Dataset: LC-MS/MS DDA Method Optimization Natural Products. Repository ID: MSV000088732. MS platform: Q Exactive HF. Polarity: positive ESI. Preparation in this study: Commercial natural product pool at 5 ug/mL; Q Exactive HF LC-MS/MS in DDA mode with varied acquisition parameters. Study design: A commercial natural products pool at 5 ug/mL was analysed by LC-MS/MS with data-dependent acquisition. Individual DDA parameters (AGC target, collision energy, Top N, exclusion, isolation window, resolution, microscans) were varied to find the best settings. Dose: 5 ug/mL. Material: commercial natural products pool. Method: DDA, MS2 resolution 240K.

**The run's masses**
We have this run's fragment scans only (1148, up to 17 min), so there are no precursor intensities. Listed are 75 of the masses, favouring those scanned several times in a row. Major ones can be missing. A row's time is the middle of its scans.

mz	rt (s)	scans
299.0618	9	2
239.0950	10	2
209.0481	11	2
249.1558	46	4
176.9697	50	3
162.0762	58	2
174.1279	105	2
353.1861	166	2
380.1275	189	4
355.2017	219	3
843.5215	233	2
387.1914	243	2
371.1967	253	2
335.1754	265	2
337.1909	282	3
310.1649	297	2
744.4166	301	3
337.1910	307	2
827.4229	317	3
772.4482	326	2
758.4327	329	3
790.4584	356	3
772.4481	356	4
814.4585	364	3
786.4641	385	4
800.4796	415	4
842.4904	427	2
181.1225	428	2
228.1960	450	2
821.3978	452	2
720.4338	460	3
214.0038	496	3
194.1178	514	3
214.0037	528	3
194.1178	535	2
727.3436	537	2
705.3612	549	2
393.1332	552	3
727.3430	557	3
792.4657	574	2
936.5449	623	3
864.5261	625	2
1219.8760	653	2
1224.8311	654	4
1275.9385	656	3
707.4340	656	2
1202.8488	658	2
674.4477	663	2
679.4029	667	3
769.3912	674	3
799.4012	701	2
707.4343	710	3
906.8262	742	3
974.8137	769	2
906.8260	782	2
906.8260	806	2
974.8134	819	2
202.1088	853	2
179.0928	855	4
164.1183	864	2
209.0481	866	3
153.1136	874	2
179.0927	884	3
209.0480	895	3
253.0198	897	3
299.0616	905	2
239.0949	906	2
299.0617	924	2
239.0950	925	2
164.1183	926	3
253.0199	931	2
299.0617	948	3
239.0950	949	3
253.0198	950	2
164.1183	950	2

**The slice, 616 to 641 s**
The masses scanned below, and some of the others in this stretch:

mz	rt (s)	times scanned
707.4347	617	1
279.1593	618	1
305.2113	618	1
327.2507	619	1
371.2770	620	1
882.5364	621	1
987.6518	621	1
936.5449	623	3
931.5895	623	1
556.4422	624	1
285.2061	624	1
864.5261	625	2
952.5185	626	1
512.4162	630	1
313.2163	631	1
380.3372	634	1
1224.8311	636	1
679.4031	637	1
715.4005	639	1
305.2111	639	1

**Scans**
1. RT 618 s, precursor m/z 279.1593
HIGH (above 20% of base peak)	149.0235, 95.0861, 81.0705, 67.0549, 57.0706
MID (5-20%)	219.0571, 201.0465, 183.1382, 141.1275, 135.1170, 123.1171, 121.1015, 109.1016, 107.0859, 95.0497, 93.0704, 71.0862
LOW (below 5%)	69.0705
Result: [M+H]+ of C16H22O4; a weak lead is Dibutyl phthalate, CCCCOC(=O)c1ccccc1C(=O)OCCCC or something close to it. Confidence 0.65. Class: Benzene and substituted derivatives.
Peak assignments: 183.1382 C11H19O2+ loss of C5H4O2; 149.0235 C8H5O3+; 141.1275 C9H17O+; 135.1170 C10H15+; 123.1171 C9H15+; 121.1015 C9H13+; 109.1016 C8H13+; 107.0859 C8H11+; 95.0861 C7H11+; 95.0497 C6H7O+; 93.0704 C7H9+; 81.0705 C6H9+; 71.0862 C5H11+; 69.0705 C5H9+; 67.0549 C5H7+; 57.0706 C4H9+

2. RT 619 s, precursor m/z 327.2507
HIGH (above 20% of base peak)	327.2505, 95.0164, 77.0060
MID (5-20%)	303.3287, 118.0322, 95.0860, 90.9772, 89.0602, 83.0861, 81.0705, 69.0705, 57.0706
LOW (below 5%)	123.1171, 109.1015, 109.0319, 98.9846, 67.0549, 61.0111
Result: Small ions: 95.0860 C7H11+, 89.0602 C4H9O2+, 83.0861 C6H11+. No formula scored well. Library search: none.

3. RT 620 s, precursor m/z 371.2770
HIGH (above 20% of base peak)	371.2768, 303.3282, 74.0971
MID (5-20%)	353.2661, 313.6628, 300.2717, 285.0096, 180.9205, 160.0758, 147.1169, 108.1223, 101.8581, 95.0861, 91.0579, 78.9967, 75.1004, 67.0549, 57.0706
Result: Mass differences fit H2O to 353.2661. Small ions: 147.1169 C11H15+, 95.0861 C7H11+. No formula scored well. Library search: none.

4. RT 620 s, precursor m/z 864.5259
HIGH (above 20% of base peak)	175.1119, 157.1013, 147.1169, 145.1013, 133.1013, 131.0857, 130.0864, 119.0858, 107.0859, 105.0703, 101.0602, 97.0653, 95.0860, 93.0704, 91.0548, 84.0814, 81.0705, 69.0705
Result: Best ion formula, uncertain: C50H74NO11+. Confidence 0.69.
Candidates for C50H77NO13 [M+H-2H2O]+, with the chance of each: COC1CC(CC(C)C2CC(=O)C(C)C=C(C)C(O)C(OC)C(=O)C(C)CC(C)C=CC=CC=C(C)C(O)CC3CCC(C)C(O)(O3)C(=O)C(=O)N3CCCCC3C(=O)O2)CCC1O: 17%; 41-O-demethylrapamycin, COC1CC2CCC(C)C(O)(O2)C(=O)C(=O)N2CCCCC2C(=O)OC(C(C)CC2CCC(O)C(O)C2)CC(=O)C(C)C=C(C)C(O)C(OC)C(=O)C(C)CC(C)C=CC=CC=C1C: 3%; other: 80%
Peak assignments: 175.1119 C12H15O+; 157.1013 C12H13+; 147.1169 C11H15+; 145.1013 C11H13+; 133.1013 C10H13+; 131.0857 C10H11+; 130.0864 C6H12NO2+; 119.0858 C9H11+; 107.0859 C8H11+; 105.0703 C8H9+; 101.0602 C5H9O2+; 97.0653 C6H9O+; 95.0860 C7H11+; 93.0704 C7H9+; 91.0548 C7H7+; 84.0814 C5H10N+; 81.0705 C6H9+; 69.0705 C5H9+

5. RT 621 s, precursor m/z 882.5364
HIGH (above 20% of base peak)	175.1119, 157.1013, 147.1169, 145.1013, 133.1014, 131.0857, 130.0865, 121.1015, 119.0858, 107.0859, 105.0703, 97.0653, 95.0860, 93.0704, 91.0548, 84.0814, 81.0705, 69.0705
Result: Best ion formula, uncertain: C50H76NO12+. Confidence 0.81.
Candidates, with the chance of each: COC1CC(CC(C)C2CC(=O)C(C)=CC(C)C(O)C(OC)C(=O)C(C)CC(C)C=CC=CC=C(C)C(O)CC3CCC(C)C(O)(O3)C(=O)C(=O)N3CCCCC3C(=O)O2)CCC1O as [M+H-H2O]+: 18%; COC1CC(CC(C)C2CC(=O)C(C)C=C(C)C(O)C(OC)C(=O)C(C)CC(C)C=CC=CC=C(C)C=CC3CCC(C)C(O)(O3)C(=O)C(=O)N3CCCCC3C(=O)O2)CCC1O as [M+H]+: 5%; 41-O-demethylrapamycin, COC1CC2CCC(C)C(O)(O2)C(=O)C(=O)N2CCCCC2C(=O)OC(C(C)CC2CCC(O)C(O)C2)CC(=O)C(C)C=C(C)C(O)C(OC)C(=O)C(C)CC(C)C=CC=CC=C1C as [M+H-H2O]+: 3%; other: 74%
Peak assignments: 175.1119 C12H15O+; 157.1013 C12H13+; 147.1169 C11H15+; 145.1013 C11H13+; 133.1014 C10H13+; 131.0857 C10H11+; 130.0865 C6H12NO2+; 121.1015 C9H13+; 119.0858 C9H11+; 107.0859 C8H11+; 105.0703 C8H9+; 97.0653 C6H9O+; 95.0860 C7H11+; 93.0704 C7H9+; 91.0548 C7H7+; 84.0814 C5H10N+; 81.0705 C6H9+; 69.0705 C5H9+

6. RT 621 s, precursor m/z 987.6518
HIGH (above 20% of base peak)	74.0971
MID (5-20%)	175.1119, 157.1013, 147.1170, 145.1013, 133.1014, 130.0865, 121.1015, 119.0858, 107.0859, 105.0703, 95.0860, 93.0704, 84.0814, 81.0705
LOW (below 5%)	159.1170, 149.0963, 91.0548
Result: [M+NH4]+ of C55H87NO13; a weak lead is CCOC1CCC(CC(C)C2CC(=O)C(C)C=C(C)C(OCC)C(OC)C(=O)C(C)CC(C)C=CC=CC=C(C)C(OC)CC3CCC(C)C(O)(O3)C(=O)C(=O)N3CCCCC3C(=O)O2)CC1OC or something close to it. Confidence 0.52.
Candidates for C55H87NO13 [M+NH4]+, with the chance of each: CCCCOC1CCC(CC(C)C2CC(=O)C(C)C=C(C)C(O)C(OC)C(=O)C(C)CC(C)C=CC=CC=C(C)C(OC)CC3CCC(C)C(O)(O3)C(=O)C(=O)N3CCCCC3C(=O)O2)CC1OC: 6%; CCOC1CCC(CC(C)C2CC(=O)C(C)C=C(C)C(OCC)C(OC)C(=O)C(C)CC(C)C=CC=CC=C(C)C(OC)CC3CCC(C)C(O)(O3)C(=O)C(=O)N3CCCCC3C(=O)O2)CC1OC: 6%; C=C1C(C)CC(C)C=CC=CC=C(C)C(OC)CC2CCC(C)C(O)(O2)C(=O)C(=O)N2CCCCC2C(=O)OC(C(C)CC2CCC(OCCOC)C(OC)C2)CC(=O)C(C)C=C(C)C(O)C1OC: 5%; CCCOC1CCC(CC(C)C2CC(=O)C(C)C=C(C)C(OC)C(OC)C(=O)C(C)CC(C)C=CC=CC=C(C)C(OC)CC3CCC(C)C(O)(O3)C(=O)C(=O)N3CCCCC3C(=O)O2)CC1OC: 4%; other: 79%
Peak assignments: 175.1119 C12H15O+; 159.1170 C12H15+; 157.1013 C12H13+; 147.1170 C11H15+; 145.1013 C11H13+; 133.1014 C10H13+; 130.0865 C6H12NO2+; 121.1015 C9H13+; 119.0858 C9H11+; 107.0859 C8H11+; 105.0703 C8H9+; 95.0860 C7H11+; 93.0704 C7H9+; 91.0548 C7H7+; 84.0814 C5H10N+; 81.0705 C6H9+; 74.0971 C4H12N+

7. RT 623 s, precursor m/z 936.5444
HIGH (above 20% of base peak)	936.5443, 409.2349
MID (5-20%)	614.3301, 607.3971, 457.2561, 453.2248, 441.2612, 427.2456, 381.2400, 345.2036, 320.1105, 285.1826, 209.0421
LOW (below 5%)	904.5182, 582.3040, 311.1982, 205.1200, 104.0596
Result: [M+Na]+ of C51H79NO13, probably Rapamycin, COC1CC2CCC(C)C(O)(O2)C(=O)C(=O)N2CCCCC2C(=O)OC(C(C)CC2CCC(O)C(OC)C2)CC(=O)C(C)C=C(C)C(O)C(OC)C(=O)C(C)CC(C)C=CC=CC=C1C. Confidence 0.71. Class: Peptidomimetics.
Candidates for C51H79NO13 [M+Na]+, with the chance of each: Rapamycin, COC1CC2CCC(C)C(O)(O2)C(=O)C(=O)N2CCCCC2C(=O)OC(C(C)CC2CCC(O)C(OC)C2)CC(=O)C(C)C=C(C)C(O)C(OC)C(=O)C(C)CC(C)C=CC=CC=C1C: 71%; COC1CC2CCC(C)C(OC)(O2)C(=O)C(=O)N2CCCCC2C(=O)OC(C(C)CC2CCC(O)C(OC)C2)CC(=O)C(C)C=C(C)C(O)C(OC)C(=O)C(C)CCC=CC=CC=C1C: 4%; COC1CC2CCC(C)C(O)(O2)C(=O)C(=O)N2CCCCC2C(=O)OC(C(C)CC2CCC(O)C(CO)C2)CC(=O)C(C)=CC(C)C(O)C(OC)C(=O)C(C)CC(C)C=CC=CC=C1C: 3%; other: 22%
Peak assignments: 936.5443 C51H79NNaO13+ (precursor); 904.5182 C50H75NNaO12+ loss of CH4O; 614.3301 C32H49NNaO9+; 607.3971 C36H56NaO6+; 582.3040 C31H45NNaO8+; 457.2561 C25H38NaO6+; 453.2248 C25H34NaO6+; 441.2612 C25H38NaO5+; 427.2456 C24H36NaO5+; 409.2349 C24H34NaO4+; 381.2400 C23H34NaO3+; 345.2036 C19H30NaO4+; 320.1105 C14H19NNaO6+; 311.1982 C19H28NaO2+; 285.1826 C17H26NaO2+; 209.0421 C8H10NaO5+; 205.1200 C11H18NaO2+

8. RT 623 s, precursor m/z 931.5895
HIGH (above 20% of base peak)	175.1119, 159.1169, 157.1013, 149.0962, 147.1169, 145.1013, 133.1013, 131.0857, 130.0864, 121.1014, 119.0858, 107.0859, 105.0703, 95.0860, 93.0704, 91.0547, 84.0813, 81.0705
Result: Elutes with scan 7, and together they fit one molecule, C51H79NO13, as [M+Na]+ there and [M+NH4]+ here. [M+NH4]+ of C51H79NO13, probably Rapamycin, COC1CC2CCC(C)C(O)(O2)C(=O)C(=O)N2CCCCC2C(=O)OC(C(C)CC2CCC(O)C(OC)C2)CC(=O)C(C)C=C(C)C(O)C(OC)C(=O)C(C)CC(C)C=CC=CC=C1C. Confidence 0.78. Class: Peptidomimetics.
Candidates for C51H79NO13 [M+NH4]+, with the chance of each: Rapamycin, COC1CC2CCC(C)C(O)(O2)C(=O)C(=O)N2CCCCC2C(=O)OC(C(C)CC2CCC(O)C(OC)C2)CC(=O)C(C)C=C(C)C(O)C(OC)C(=O)C(C)CC(C)C=CC=CC=C1C: 78%; Seco Rapamycin, COC(CC1CCC(C)C(O)(C(=O)C(=O)N2CCCCC2C(=O)O)O1)C(C)=CC=CC=CC(C)CC(C)C(=O)C(OC)C(O)C(C)=CC(C)C(=O)C=CC(C)CC1CCC(O)C(OC)C1: 4%; other: 18%
Peak assignments: 175.1119 C12H15O+; 159.1169 C12H15+; 157.1013 C12H13+; 149.0962 C10H13O+; 147.1169 C11H15+; 145.1013 C11H13+; 133.1013 C10H13+; 131.0857 C10H11+; 130.0864 C6H12NO2+; 121.1014 C9H13+; 119.0858 C9H11+; 107.0859 C8H11+; 105.0703 C8H9+; 95.0860 C7H11+; 93.0704 C7H9+; 91.0547 C7H7+; 84.0813 C5H10N+ tetrahydropyridinium (piperidine type); 81.0705 C6H9+

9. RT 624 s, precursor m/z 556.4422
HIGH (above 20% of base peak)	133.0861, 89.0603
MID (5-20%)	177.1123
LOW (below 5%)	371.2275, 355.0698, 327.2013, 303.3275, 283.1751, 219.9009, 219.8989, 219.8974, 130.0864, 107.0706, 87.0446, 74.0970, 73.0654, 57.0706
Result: Likely Octaethylene glycol monododecyl ether, CCCCCCCCCCCCOCCOCCOCCOCCOCCOCCOCCOCCO or a close isomer (C28H58O9, [M+NH4]+). Confidence 0.71. Class: Organooxygen compounds.
Peak assignments: 177.1123 C8H17O4+; 133.0861 C6H13O3+; 89.0603 C4H9O2+

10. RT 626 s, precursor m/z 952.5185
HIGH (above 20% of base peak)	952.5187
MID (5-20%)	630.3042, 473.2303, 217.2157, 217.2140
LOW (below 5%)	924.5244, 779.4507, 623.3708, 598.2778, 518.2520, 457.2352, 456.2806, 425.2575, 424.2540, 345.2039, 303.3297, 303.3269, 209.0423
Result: Elutes with scan 7, and the two masses fit one molecule, C51H79NO13, as [M+Na]+ there and [M+K]+ here. That would make the ion C51H79KNO13+.
Peak assignments: 952.5187 C51H79KNO13+ (precursor); 924.5244 C50H79KNO12+ loss of CO; 630.3042 C32H49KNO9+; 623.3708 C36H56KO6+; 598.2778 C31H45KNO8+; 518.2520 C26H41KNO7+; 473.2303 C25H38KO6+; 457.2352 C25H38KO5+; 456.2806 C20H42NO10+; 425.2575 C26H35NO4+•; 424.2540 C19H38NO9+; 345.2039 C16H34KO5+; 217.2157 C13H29O2+

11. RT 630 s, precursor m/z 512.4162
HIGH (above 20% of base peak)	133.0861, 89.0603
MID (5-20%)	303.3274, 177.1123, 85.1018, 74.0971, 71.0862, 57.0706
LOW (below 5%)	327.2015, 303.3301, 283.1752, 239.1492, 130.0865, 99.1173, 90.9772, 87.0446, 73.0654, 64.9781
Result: [M+NH4]+ of C26H54O8; a weak lead is Dodecylheptaglycol, CCCCCCCCCCCCOCCOCCOCCOCCOCCOCCOCCO or something close to it. Confidence 0.51. Class: Organooxygen compounds.
Peak assignments: 177.1123 C8H17O4+; 133.0861 C6H13O3+; 89.0603 C4H9O2+; 85.1018 C6H13+; 71.0862 C5H11+; 57.0706 C4H9+

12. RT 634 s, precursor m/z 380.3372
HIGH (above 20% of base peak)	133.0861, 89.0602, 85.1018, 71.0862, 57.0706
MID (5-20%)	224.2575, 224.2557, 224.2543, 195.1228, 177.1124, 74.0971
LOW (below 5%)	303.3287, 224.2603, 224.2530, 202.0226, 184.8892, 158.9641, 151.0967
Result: Likely 3,6,9,12-Tetraoxatetracosan-1-ol, CCCCCCCCCCCCOCCOCCOCCOCCO or a close isomer (C20H42O5, [M+NH4]+). Confidence 0.77. Class: Organooxygen compounds.
Peak assignments: 195.1228 C8H19O5+; 151.0967 C6H15O4+; 85.1018 C6H13+; 71.0862 C5H11+; 57.0706 C4H9+

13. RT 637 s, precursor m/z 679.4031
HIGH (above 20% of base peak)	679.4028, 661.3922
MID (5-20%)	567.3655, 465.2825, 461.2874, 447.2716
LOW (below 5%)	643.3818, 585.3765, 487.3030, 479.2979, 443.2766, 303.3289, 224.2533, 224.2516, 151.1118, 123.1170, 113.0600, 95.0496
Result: Likely formula C35H60O11 ([M+Na]+, ion C35H60NaO11+). Confidence 0.94. Class: Fatty Acyls.
Candidates for C35H60O11 [M+Na]+, with the chance of each: CCC1(C2OC(C3OC(O)(CO)C(C)CC3C)CC2C)CCC(C2(C)CCC3(CC(O)C(C)C(C(C)C(O)C(C)C(=O)O)O3)O2)O1: 13%; 2-Demethylmonensin A, CCC1(C2OC(C3OC(O)(CO)C(C)CC3C)CC2C)CCC(C2(C)CCC3(CC(O)C(C)C(C(C)C(CC(=O)O)OC)O3)O2)O1: 10%; Monensin B, COC(C(C)C(=O)O)C(C)C1OC2(CCC(C)(C3CCC(C)(C4OC(C5OC(O)(CO)C(C)CC5C)CC4C)O3)O2)CC(O)C1C: 9%; other: 68%
Peak assignments: 679.4028 C35H60NaO11+ (precursor); 661.3922 C35H58NaO10+ loss of H2O; 585.3765 C33H54NaO7+ loss of C2H6O4; 487.3030 C27H44NaO6+; 479.2979 C25H44NaO7+; 465.2825 C24H42NaO7+; 461.2874 C25H42NaO6+; 447.2716 C24H40NaO6+; 443.2766 C25H40NaO5+; 151.1118 C10H15O+; 123.1170 C9H15+; 113.0600 C6H9O2+; 95.0496 C6H7O+

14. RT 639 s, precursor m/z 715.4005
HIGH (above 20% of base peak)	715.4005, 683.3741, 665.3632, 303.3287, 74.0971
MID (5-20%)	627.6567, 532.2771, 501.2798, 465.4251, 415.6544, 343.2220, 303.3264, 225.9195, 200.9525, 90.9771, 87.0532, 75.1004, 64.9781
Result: Mass differences fit CH4O to 683.3741. No formula scored well. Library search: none.

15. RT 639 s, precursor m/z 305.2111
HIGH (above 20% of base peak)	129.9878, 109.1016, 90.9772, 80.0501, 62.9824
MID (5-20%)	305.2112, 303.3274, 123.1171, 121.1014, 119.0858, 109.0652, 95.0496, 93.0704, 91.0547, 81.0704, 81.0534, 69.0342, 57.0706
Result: Likely formula C19H28O3 ([M+H]+, ion C19H29O3+).

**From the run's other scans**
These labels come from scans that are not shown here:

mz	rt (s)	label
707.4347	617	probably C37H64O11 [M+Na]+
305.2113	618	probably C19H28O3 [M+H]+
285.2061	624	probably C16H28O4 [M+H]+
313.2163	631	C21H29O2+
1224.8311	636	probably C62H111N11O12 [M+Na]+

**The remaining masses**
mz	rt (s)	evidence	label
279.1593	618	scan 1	tentatively Dibutyl phthalate or an isomer, C16H22O4 [M+H]+, usually a lab contaminant
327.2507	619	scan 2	unlabelled
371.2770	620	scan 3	unlabelled
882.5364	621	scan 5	tentatively C50H76NO12+
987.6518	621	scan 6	tentatively CCOC1CCC(CC(C)C2CC(=O)C(C)C=C(C)C(OCC)C(OC)C(=O)C(C)CC(C)C=CC=CC=C(C)C(OC)CC3CCC(C)C(O)(O3)C(=O)C(=O)N3CCCCC3C(=O)O2)CC1OC or an isomer, C55H87NO13 [M+NH4]+
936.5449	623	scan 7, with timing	probably [M+Na]+ of the molecule that gives 931.5895 (likely Rapamycin)
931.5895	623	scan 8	likely Rapamycin, C51H79NO13 [M+NH4]+
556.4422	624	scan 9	likely Octaethylene glycol monododecyl ether or an isomer, C28H58O9 [M+NH4]+, usually a lab contaminant
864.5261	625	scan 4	tentatively C50H74NO11+
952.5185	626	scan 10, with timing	probably [M+K]+ of the molecule that gives 931.5895 (likely Rapamycin)
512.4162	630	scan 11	tentatively Dodecylheptaglycol or an isomer, C26H54O8 [M+NH4]+, usually a lab contaminant
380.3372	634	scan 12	likely 3,6,9,12-Tetraoxatetracosan-1-ol or an isomer, C20H42O5 [M+NH4]+, usually a lab contaminant
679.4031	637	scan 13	probably C35H60O11 [M+Na]+
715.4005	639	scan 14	unlabelled
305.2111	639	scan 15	probably C19H28O3 [M+H]+

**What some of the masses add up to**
- At 623 s, 3 masses probably come from one molecule, likely Rapamycin (C51H79NO13): 931.5895 [M+NH4]+, 936.5449 [M+Na]+ and 952.5185 [M+K]+.